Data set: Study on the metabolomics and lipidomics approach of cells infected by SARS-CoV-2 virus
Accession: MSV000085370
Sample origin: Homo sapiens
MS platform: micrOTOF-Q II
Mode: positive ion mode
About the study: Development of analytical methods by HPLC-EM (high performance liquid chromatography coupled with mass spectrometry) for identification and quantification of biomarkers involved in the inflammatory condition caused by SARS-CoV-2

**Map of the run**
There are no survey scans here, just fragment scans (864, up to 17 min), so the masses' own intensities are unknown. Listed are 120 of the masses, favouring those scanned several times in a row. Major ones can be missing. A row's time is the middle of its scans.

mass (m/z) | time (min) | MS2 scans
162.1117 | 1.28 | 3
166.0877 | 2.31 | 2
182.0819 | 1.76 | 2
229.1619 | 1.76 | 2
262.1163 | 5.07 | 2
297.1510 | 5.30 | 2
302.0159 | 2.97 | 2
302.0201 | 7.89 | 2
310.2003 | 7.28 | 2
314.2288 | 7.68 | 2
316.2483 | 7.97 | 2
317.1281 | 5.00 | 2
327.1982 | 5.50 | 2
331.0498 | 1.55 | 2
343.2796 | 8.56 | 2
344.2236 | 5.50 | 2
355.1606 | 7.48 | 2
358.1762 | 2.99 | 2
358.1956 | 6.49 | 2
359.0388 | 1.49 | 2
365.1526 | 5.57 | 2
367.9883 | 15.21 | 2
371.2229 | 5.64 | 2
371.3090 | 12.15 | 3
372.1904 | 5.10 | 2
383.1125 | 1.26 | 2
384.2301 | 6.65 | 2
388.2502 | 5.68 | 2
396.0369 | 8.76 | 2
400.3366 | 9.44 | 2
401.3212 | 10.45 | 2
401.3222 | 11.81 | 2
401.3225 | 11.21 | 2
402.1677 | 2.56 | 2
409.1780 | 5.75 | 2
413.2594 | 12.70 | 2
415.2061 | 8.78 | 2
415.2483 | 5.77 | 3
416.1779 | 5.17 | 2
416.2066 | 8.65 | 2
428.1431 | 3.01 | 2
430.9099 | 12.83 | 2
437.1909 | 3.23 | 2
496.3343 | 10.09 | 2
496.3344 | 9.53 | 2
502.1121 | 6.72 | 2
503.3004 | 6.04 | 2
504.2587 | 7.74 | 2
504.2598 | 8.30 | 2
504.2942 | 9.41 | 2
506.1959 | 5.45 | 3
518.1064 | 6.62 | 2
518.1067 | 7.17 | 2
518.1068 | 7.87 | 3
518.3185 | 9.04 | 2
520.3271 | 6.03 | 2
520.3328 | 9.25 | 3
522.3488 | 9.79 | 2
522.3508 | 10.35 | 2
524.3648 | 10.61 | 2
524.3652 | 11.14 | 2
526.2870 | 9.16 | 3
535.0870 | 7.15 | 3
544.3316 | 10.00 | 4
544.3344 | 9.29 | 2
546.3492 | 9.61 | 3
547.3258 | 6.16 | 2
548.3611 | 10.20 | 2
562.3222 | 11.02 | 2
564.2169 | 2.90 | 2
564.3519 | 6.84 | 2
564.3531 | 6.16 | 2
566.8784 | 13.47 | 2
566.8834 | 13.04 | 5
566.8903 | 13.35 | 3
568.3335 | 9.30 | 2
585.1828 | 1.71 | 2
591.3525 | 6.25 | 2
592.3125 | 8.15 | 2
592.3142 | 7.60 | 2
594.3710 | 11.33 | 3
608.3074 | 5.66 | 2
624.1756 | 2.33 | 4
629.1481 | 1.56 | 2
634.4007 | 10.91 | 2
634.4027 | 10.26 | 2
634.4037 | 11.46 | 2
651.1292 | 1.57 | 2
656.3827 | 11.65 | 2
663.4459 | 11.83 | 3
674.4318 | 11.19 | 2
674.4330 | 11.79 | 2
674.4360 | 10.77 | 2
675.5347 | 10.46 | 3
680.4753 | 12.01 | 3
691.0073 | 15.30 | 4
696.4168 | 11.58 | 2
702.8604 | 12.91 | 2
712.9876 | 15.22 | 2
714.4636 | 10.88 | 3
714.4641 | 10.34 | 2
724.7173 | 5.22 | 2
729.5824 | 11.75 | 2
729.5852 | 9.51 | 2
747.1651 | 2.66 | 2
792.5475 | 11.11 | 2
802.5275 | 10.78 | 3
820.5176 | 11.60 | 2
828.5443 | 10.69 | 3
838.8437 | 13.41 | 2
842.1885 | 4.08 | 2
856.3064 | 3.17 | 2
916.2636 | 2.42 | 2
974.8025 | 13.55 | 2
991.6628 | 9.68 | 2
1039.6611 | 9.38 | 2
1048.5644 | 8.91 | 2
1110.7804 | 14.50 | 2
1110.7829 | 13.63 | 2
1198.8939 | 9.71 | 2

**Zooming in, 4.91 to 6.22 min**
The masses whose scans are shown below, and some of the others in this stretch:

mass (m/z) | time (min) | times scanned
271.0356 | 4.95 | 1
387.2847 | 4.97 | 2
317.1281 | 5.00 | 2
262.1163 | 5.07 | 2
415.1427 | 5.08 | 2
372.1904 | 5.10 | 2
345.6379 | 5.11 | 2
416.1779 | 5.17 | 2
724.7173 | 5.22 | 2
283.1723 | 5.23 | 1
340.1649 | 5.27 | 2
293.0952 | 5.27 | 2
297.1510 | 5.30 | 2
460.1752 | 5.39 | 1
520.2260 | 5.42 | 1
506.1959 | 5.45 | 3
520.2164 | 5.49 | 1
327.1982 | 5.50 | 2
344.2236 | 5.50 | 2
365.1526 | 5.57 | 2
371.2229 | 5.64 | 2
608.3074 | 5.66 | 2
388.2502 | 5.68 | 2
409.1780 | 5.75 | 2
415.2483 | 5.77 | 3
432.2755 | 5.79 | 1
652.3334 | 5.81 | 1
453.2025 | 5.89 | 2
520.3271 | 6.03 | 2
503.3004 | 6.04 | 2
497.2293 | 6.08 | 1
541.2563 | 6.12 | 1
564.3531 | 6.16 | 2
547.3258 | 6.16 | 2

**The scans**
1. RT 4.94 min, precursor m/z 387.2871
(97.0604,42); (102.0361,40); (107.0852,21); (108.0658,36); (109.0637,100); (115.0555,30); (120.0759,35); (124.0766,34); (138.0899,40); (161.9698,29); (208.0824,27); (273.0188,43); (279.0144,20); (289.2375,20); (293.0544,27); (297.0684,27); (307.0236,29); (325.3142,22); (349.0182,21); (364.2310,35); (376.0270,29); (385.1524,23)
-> Low-mass fragments fit 108.0658 C3H10NO3+, 107.0852 C8H11+.

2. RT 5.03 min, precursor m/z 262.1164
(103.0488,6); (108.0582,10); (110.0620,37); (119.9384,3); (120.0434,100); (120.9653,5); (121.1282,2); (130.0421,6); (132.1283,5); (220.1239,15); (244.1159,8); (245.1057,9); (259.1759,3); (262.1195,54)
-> C13H16N3O3+; most likely C13H15N3O3 as [M+H]+. No structure assigned. (p = 0.77).
Peak assignments: m/z 103.0488 C3H7N2O2+ loss of C10H9NO | m/z 120.0434 C7H6NO+ loss of C6H10N2O2 | m/z 262.1195 C13H16N3O3+ precursor

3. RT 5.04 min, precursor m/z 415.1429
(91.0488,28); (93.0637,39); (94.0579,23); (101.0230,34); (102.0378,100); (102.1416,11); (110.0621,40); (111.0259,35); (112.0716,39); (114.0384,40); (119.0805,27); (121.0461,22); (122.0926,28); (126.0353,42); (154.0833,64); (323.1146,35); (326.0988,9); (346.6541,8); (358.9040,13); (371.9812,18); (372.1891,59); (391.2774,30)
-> Low-mass fragments fit 119.0805 C4H11N2O2+, 101.0230 C4H5O3+.

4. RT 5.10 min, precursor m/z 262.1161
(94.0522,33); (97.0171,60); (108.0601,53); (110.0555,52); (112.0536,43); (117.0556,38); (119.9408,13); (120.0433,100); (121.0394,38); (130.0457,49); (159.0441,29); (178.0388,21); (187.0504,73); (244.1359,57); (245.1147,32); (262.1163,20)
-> Tentative composition C13H16N3O3+. This scan alone may not settle the call.

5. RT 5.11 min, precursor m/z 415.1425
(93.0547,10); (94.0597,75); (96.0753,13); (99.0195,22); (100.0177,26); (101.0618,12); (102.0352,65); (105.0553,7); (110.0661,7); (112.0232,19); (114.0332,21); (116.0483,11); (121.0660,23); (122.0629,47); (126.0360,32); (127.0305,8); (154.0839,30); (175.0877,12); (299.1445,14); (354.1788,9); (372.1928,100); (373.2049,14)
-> Low-mass fragments fit 116.0483 C8H6N+, 93.0547 C3H9O3+.

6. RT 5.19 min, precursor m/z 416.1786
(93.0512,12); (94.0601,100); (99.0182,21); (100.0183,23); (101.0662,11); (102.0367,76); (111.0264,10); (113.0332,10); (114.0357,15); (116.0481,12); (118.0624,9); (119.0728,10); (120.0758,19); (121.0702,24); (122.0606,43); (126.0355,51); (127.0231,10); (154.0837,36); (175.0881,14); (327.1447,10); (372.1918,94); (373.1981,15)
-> Precursor loses CO2 to 372.1918. Low-mass fragments fit 116.0481 C8H6N+, 113.0332 C4H5N2O2+, 99.0182 C3H3N2O2+.

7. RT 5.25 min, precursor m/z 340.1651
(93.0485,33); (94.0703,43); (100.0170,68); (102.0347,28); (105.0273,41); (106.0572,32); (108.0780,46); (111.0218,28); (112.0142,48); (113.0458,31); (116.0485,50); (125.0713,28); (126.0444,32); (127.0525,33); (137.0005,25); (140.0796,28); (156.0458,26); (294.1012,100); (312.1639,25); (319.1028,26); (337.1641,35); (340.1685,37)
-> Low-mass fragments fit 116.0485 C8H6N+.

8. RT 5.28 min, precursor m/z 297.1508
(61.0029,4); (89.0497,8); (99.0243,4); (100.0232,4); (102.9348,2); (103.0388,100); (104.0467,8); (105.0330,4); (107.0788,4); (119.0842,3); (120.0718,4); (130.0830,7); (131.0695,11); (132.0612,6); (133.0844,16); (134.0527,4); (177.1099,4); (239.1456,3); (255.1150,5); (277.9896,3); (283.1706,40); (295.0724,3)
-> Tentative composition C12H25O8+. This scan alone may not settle the call. (p = 0.75).
Peak assignments: m/z 103.0388 C4H7O3+ loss of C8H18O5 | m/z 105.0330 C7H5O+ | m/z 131.0695 C6H11O3+ loss of C6H14O5 | m/z 133.0844 C6H13O3+ loss of C6H12O5

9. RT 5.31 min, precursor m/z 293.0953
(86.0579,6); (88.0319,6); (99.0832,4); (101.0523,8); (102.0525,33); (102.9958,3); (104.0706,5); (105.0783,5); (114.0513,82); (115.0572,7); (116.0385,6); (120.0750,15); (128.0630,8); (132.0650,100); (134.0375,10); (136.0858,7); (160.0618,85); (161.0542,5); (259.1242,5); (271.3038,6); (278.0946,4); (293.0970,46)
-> Tentatively EDTA, O=C(O)CN(CCN(CC(=O)O)CC(=O)O)CC(=O)O (C10H16N2O8, [M+H]+). This scan alone may not settle the call. (p = 0.69).
Peak assignments: m/z 104.0706 C4H10NO2+ loss of C6H7NO6 | m/z 132.0650 C5H10NO3+ loss of C5H7NO5 | m/z 160.0618 C9H8N2O+• | m/z 161.0542 C5H9N2O4+ loss of C5H8O4 | m/z 293.0970 C10H17N2O8+ precursor
Possible structures for C10H16N2O8 [M+H]+ (probability): EDTA, O=C(O)CN(CCN(CC(=O)O)CC(=O)O)CC(=O)O: 0.69 | O=COCN(CCN(CC(=O)O)CC(=O)O)CC(=O)O: 0.04 | O=CC(O)N(CCN(CC(=O)O)CC(=O)O)CC(=O)O: 0.04 | something else: 0.23

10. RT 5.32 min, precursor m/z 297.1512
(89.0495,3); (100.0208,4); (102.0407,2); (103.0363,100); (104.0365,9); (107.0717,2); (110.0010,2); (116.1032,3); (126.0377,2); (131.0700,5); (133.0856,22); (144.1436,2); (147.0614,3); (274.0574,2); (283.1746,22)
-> Low-mass fragments fit 133.0856 C6H13O3+, 131.0700 C6H11O3+. Possible markers: 133.0856 (polyethylene glycol unit).

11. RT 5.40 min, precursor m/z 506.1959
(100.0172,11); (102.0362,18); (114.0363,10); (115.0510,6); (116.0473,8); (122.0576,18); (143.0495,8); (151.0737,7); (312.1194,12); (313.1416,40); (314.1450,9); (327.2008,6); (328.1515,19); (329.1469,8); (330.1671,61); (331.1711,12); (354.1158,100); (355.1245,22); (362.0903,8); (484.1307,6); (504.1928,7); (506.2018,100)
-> C25H32NO10+; most likely C25H31NO10 as [M+H]+. No structure assigned. This scan alone may not settle the call. (p = 0.79).
Peak assignments: m/z 151.0737 C9H11O2+ | m/z 312.1194 C18H18NO4+ loss of C7H14O6 | m/z 313.1416 C19H21O4+ loss of C6H11NO6 | m/z 328.1515 C19H22NO4+ loss of C6H10O6 | m/z 330.1671 C19H24NO4+ loss of C6H8O6 | m/z 354.1158 C16H20NO8+ loss of C9H12O2 | m/z 355.1245 C16H21NO8+• | m/z 506.2018 C25H32NO10+ precursor

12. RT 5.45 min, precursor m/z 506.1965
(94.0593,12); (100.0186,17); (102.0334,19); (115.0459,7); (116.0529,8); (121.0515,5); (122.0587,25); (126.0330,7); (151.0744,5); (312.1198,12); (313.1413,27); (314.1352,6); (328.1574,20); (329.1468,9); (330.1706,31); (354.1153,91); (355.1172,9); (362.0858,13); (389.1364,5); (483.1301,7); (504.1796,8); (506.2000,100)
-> C25H32NO10+; most likely C25H31NO10 as [M+H]+. No structure assigned. This scan alone may not settle the call. (p = 0.74).
Peak assignments: m/z 102.0334 C7H4N+ | m/z 122.0587 C7H8NO+ | m/z 151.0744 C9H11O2+ | m/z 312.1198 C18H18NO4+ loss of C7H14O6 | m/z 313.1413 C19H21O4+ loss of C6H11NO6 | m/z 314.1352 C18H20NO4+ loss of C7H12O6 | m/z 354.1153 C16H20NO8+ loss of C9H12O2 | m/z 362.0858 C17H16NO8+ loss of C8H16O2 | m/z 389.1364 C24H21O5+ | m/z 506.2000 C25H32NO10+ precursor

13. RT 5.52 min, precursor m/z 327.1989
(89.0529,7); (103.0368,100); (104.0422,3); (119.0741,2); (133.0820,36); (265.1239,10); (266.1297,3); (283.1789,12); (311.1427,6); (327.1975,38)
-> The ion is C14H31O8+. Another ion of the same compound would help confirm this. Much of the strong signal is not assigned to this ion.

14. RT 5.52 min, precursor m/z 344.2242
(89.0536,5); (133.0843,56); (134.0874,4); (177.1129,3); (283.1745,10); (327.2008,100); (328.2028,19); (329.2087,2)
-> heptaethylene glycol, OCCOCCOCCOCCOCCOCCOCCO; C14H30O8, [M+NH4]+. No standard was run. (p = 0.95). Class: Organooxygen compounds.
Peak assignments: m/z 133.0843 C6H13O3+ (piece *CCOCCOCCO) | m/z 283.1745 C12H27O7+ (piece *OCCOCCOCCOCCOCCOCCO) | m/z 327.2008 C14H31O8+ loss of NH3
Possible structures for C14H30O8 [M+NH4]+ (probability): heptaethylene glycol, OCCOCCOCCOCCOCCOCCOCCO: 0.95 | something else: 0.05

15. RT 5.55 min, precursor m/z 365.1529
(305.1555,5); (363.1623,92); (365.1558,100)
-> Appears at about the same time as scan 14, and the two masses fit one molecule, C14H30O8, as [M+NH4]+ there and [M+K]+ here. That would make the ion C14H30KO8+.

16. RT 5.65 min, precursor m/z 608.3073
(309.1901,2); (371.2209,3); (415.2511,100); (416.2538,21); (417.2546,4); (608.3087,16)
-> C24H50NO16+; most likely C24H46O16 as [M+NH4]+. No structure assigned. (p = 0.95).
Peak assignments: m/z 415.2511 C18H39O10+ loss of C6H11NO6 | m/z 608.3087 C24H50NO16+ precursor
Possible structures for C24H46O16 [M+NH4]+ (probability): O=C(O)C1OC(OCCOCCOCCOCCOCCOCCOCCOCCOCCO)C(O)C(O)C1O (in silico): 0.19 | something else: 0.81

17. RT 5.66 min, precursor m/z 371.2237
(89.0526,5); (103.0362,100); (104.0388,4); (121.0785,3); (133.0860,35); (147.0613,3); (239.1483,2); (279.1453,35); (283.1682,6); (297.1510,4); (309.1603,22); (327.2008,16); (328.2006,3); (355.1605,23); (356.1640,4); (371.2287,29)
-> The ion is C16H35O9+. Another ion of the same compound would help confirm this. Much of the strong signal is not assigned to this ion.

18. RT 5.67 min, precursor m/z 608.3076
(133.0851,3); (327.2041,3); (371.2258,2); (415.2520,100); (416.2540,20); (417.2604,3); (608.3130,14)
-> C24H50NO16+; most likely C24H46O16 as [M+NH4]+. No structure assigned. (p = 0.95).
Peak assignments: m/z 415.2520 C18H39O10+ loss of C6H11NO6 | m/z 608.3130 C24H50NO16+ precursor
Possible structures for C24H46O16 [M+NH4]+ (probability): O=C(O)C1OC(OCCOCCOCCOCCOCCOCCOCCOCCOCCO)C(O)C(O)C1O (in silico): 0.19 | something else: 0.81

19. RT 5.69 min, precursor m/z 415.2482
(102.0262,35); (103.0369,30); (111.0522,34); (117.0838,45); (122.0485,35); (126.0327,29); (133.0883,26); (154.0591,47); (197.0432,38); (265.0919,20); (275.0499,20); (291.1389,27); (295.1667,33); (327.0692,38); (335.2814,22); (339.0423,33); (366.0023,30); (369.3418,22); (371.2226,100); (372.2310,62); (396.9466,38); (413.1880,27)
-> Precursor loses HPO3 to 335.2814.

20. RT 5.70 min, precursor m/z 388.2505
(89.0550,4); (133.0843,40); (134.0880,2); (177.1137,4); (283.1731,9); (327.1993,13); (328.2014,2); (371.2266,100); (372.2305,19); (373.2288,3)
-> [M+NH4]+ of C16H34O9, probably Octaethylene glycol, OCCOCCOCCOCCOCCOCCOCCOCCO. (p = 0.88).
Peak assignments: m/z 133.0843 C6H13O3+ (piece *CCOCCOCCO) | m/z 283.1731 C12H27O7+ (piece *OCCOCCOCCOCCOCCOCCO) | m/z 327.1993 C14H31O8+ (piece *OCCOCCOCCOCCOCCOCCOCCO) | m/z 371.2266 C16H35O9+ loss of NH3
Possible structures for C16H34O9 [M+NH4]+ (probability): Octaethylene glycol, OCCOCCOCCOCCOCCOCCOCCOCCO: 0.88 | something else: 0.12

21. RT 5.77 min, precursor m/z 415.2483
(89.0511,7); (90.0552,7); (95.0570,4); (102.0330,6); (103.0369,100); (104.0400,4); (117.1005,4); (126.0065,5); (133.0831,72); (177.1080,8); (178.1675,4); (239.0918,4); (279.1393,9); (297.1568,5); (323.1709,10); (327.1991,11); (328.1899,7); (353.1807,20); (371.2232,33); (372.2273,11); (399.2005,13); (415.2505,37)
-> Low-mass fragments fit 102.0330 C7H4N+, 90.0552 C3H8NO2+.

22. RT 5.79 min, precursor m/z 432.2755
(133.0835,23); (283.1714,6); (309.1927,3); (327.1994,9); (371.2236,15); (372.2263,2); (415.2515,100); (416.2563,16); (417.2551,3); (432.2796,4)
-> [M+NH4]+ of C18H38O10, probably Nonaethylene glycol, OCCOCCOCCOCCOCCOCCOCCOCCOCCO. (p = 0.84).
Peak assignments: m/z 327.1994 C14H31O8+ (piece *OCCOCCOCCOCCOCCOCCOCCO) | m/z 371.2236 C16H35O9+ (piece *OCCOCCOCCOCCOCCOCCOCCOCCO) | m/z 415.2515 C18H39O10+ loss of NH3 | m/z 432.2796 C18H42NO10+ precursor
Possible structures for C18H38O10 [M+NH4]+ (probability): Nonaethylene glycol, OCCOCCOCCOCCOCCOCCOCCOCCOCCO: 0.84 | something else: 0.16

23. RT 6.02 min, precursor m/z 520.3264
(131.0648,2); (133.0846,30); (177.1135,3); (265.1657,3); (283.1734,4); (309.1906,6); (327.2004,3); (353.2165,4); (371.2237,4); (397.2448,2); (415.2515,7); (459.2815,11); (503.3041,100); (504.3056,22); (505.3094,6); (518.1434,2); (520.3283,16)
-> [M+NH4]+ of C22H46O12, probably undecaethylene glycol, OCCOCCOCCOCCOCCOCCOCCOCCOCCOCCOCCO. (p = 0.83). Class: Organooxygen compounds.
Peak assignments: m/z 133.0846 C6H13O3+ (piece *CCOCCOCCO) | m/z 371.2237 C16H35O9+ (piece *OCCOCCOCCOCCOCCOCCOCCOCCO) | m/z 415.2515 C18H39O10+ (piece *OCCOCCOCCOCCOCCOCCOCCOCCOCCO) | m/z 503.3041 C22H47O12+ loss of NH3 | m/z 520.3283 C22H50NO12+ precursor
Possible structures for C22H46O12 [M+NH4]+ (probability): undecaethylene glycol, OCCOCCOCCOCCOCCOCCOCCOCCOCCOCCOCCO: 0.83 | something else: 0.17

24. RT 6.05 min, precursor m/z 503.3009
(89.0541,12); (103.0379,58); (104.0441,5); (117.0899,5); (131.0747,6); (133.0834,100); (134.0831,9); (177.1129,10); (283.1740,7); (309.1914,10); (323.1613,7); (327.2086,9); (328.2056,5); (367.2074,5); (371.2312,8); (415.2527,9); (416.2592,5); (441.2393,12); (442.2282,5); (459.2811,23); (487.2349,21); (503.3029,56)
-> Elutes with scan 23, and the two masses fit one molecule, C22H46O12, as [M+NH4]+ there and [M+H]+ here. That would make the ion C22H47O12+.

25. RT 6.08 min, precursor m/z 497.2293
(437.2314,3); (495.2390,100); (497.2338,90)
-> Tentative composition C29H34FO6+.

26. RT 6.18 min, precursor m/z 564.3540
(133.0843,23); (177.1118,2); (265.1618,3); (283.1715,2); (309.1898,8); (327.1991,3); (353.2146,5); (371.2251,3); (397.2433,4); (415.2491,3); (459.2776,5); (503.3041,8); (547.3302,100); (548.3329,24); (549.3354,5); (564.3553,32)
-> [M+NH4]+ of C24H50O13, probably dodecaethylene glycol, OCCOCCOCCOCCOCCOCCOCCOCCOCCOCCOCCOCCO. (p = 0.81).
Peak assignments: m/z 133.0843 C6H13O3+ (piece *CCOCCOCCO) | m/z 309.1898 C14H29O7+ (piece *CCOCCOCCOCCOCCOCCOCCO) | m/z 459.2776 C20H43O11+ (piece *OCCOCCOCCOCCOCCOCCOCCOCCOCCOCCO) | m/z 503.3041 C22H47O12+ (piece *OCCOCCOCCOCCOCCOCCOCCOCCOCCOCCOCCO) | m/z 547.3302 C24H51O13+ loss of NH3 | m/z 564.3553 C24H54NO13+ precursor
Possible structures for C24H50O13 [M+NH4]+ (probability): dodecaethylene glycol, OCCOCCOCCOCCOCCOCCOCCOCCOCCOCCOCCOCCO: 0.81 | something else: 0.19

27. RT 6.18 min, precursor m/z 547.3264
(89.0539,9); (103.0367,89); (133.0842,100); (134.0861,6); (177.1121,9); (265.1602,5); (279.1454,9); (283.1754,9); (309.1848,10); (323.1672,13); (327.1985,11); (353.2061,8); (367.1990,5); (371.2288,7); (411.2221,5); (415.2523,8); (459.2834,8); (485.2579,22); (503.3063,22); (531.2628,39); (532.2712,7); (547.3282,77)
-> Appears at about the same time as scan 26, and the two masses fit one molecule, C24H50O13, as [M+NH4]+ there and [M+H]+ here. [M+H]+ of C24H50O13, probably dodecaethylene glycol, OCCOCCOCCOCCOCCOCCOCCOCCOCCOCCOCCOCCO. This scan alone may not settle the call. (p = 0.77).
Peak assignments: m/z 133.0842 C6H13O3+ (piece *CCOCCOCCO) | m/z 177.1121 C8H17O4+ (piece *CCOCCOCCOCCO) | m/z 327.1985 C14H31O8+ (piece *OCCOCCOCCOCCOCCOCCOCCO) | m/z 415.2523 C18H39O10+ (piece *OCCOCCOCCOCCOCCOCCOCCOCCOCCO) | m/z 485.2579 C21H41O12+ | m/z 503.3063 C22H47O12+ loss of C2H4O | m/z 547.3282 C24H51O13+ precursor
Possible structures for C24H50O13 [M+H]+ (probability): dodecaethylene glycol, OCCOCCOCCOCCOCCOCCOCCOCCOCCOCCOCCOCCO: 0.77 | something else: 0.23

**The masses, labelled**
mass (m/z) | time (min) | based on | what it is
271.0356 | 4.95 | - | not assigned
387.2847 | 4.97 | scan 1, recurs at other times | not assigned (perhaps background, or a peak's tail)
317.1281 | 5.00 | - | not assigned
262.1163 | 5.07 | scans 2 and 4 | probably C13H15N3O3 [M+H]+
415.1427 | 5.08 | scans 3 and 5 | not assigned
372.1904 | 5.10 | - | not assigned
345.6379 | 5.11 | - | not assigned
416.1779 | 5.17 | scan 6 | not assigned
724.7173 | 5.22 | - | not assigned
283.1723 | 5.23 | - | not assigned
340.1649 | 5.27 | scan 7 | not assigned
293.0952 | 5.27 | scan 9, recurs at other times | tentatively EDTA, C10H16N2O8 [M+H]+, usually a lab contaminant (perhaps background, or a peak's tail)
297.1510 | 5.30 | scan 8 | tentatively C12H25O8+
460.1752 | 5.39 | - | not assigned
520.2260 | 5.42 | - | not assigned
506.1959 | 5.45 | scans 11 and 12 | probably C25H31NO10 [M+H]+
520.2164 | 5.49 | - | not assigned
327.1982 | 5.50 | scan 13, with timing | probably [M+H]+ of the molecule that gives 344.2236 (heptaethylene glycol), usually a lab contaminant
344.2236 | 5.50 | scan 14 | heptaethylene glycol, C14H30O8 [M+NH4]+, usually a lab contaminant
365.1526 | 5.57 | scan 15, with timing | probably [M+K]+ of the molecule that gives 344.2236 (heptaethylene glycol), usually a lab contaminant
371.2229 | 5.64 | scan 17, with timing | probably [M+H]+ of the molecule that gives 388.2502 (likely Octaethylene glycol), usually a lab contaminant
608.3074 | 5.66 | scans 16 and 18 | probably C24H46O16 [M+NH4]+
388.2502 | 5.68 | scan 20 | likely Octaethylene glycol, C16H34O9 [M+NH4]+, usually a lab contaminant
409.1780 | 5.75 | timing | probably [M+K]+ of the molecule that gives 388.2502 (likely Octaethylene glycol), usually a lab contaminant
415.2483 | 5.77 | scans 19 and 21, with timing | probably [M+H]+ of the molecule that gives 432.2755 (likely Nonaethylene glycol), usually a lab contaminant
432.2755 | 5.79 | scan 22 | likely Nonaethylene glycol, C18H38O10 [M+NH4]+, usually a lab contaminant
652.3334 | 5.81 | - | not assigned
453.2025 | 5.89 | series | likely a PEG-type polymer or detergent, one of a series with steps of C2H4O
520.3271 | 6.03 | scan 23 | likely undecaethylene glycol, C22H46O12 [M+NH4]+, usually a lab contaminant
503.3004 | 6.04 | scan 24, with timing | probably [M+H]+ of the molecule that gives 520.3271 (likely undecaethylene glycol), usually a lab contaminant
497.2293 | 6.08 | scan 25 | tentatively C29H34FO6+, in a PEG-type series, so probably a contaminant
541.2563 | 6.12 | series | likely a PEG-type polymer or detergent, one of a series with steps of C2H4O
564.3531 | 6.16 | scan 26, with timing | probably [M+NH4]+ of the molecule that gives 547.3258 (likely dodecaethylene glycol), usually a lab contaminant
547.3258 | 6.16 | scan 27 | likely dodecaethylene glycol, C24H50O13 [M+H]+, usually a lab contaminant

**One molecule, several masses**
- At 5.50 min, 3 masses probably come from one molecule, heptaethylene glycol (C14H30O8), usually a lab contaminant: 344.2236 [M+NH4]+, 327.1982 [M+H]+ and 365.1526 [M+K]+.
- At 5.68 min, 3 masses probably come from one molecule, likely Octaethylene glycol (C16H34O9), usually a lab contaminant: 388.2502 [M+NH4]+, 371.2229 [M+H]+ and 409.1780 [M+K]+.
- At 5.79 min, 2 masses probably come from one molecule, likely Nonaethylene glycol (C18H38O10), usually a lab contaminant: 432.2755 [M+NH4]+ and 415.2483 [M+H]+.
- At 6.03 min, 2 masses probably come from one molecule, likely undecaethylene glycol (C22H46O12), usually a lab contaminant: 520.3271 [M+NH4]+ and 503.3004 [M+H]+.
- At 6.16 min, 2 masses probably come from one molecule, likely dodecaethylene glycol (C24H50O13), usually a lab contaminant: 547.3258 [M+H]+ and 564.3531 [M+NH4]+.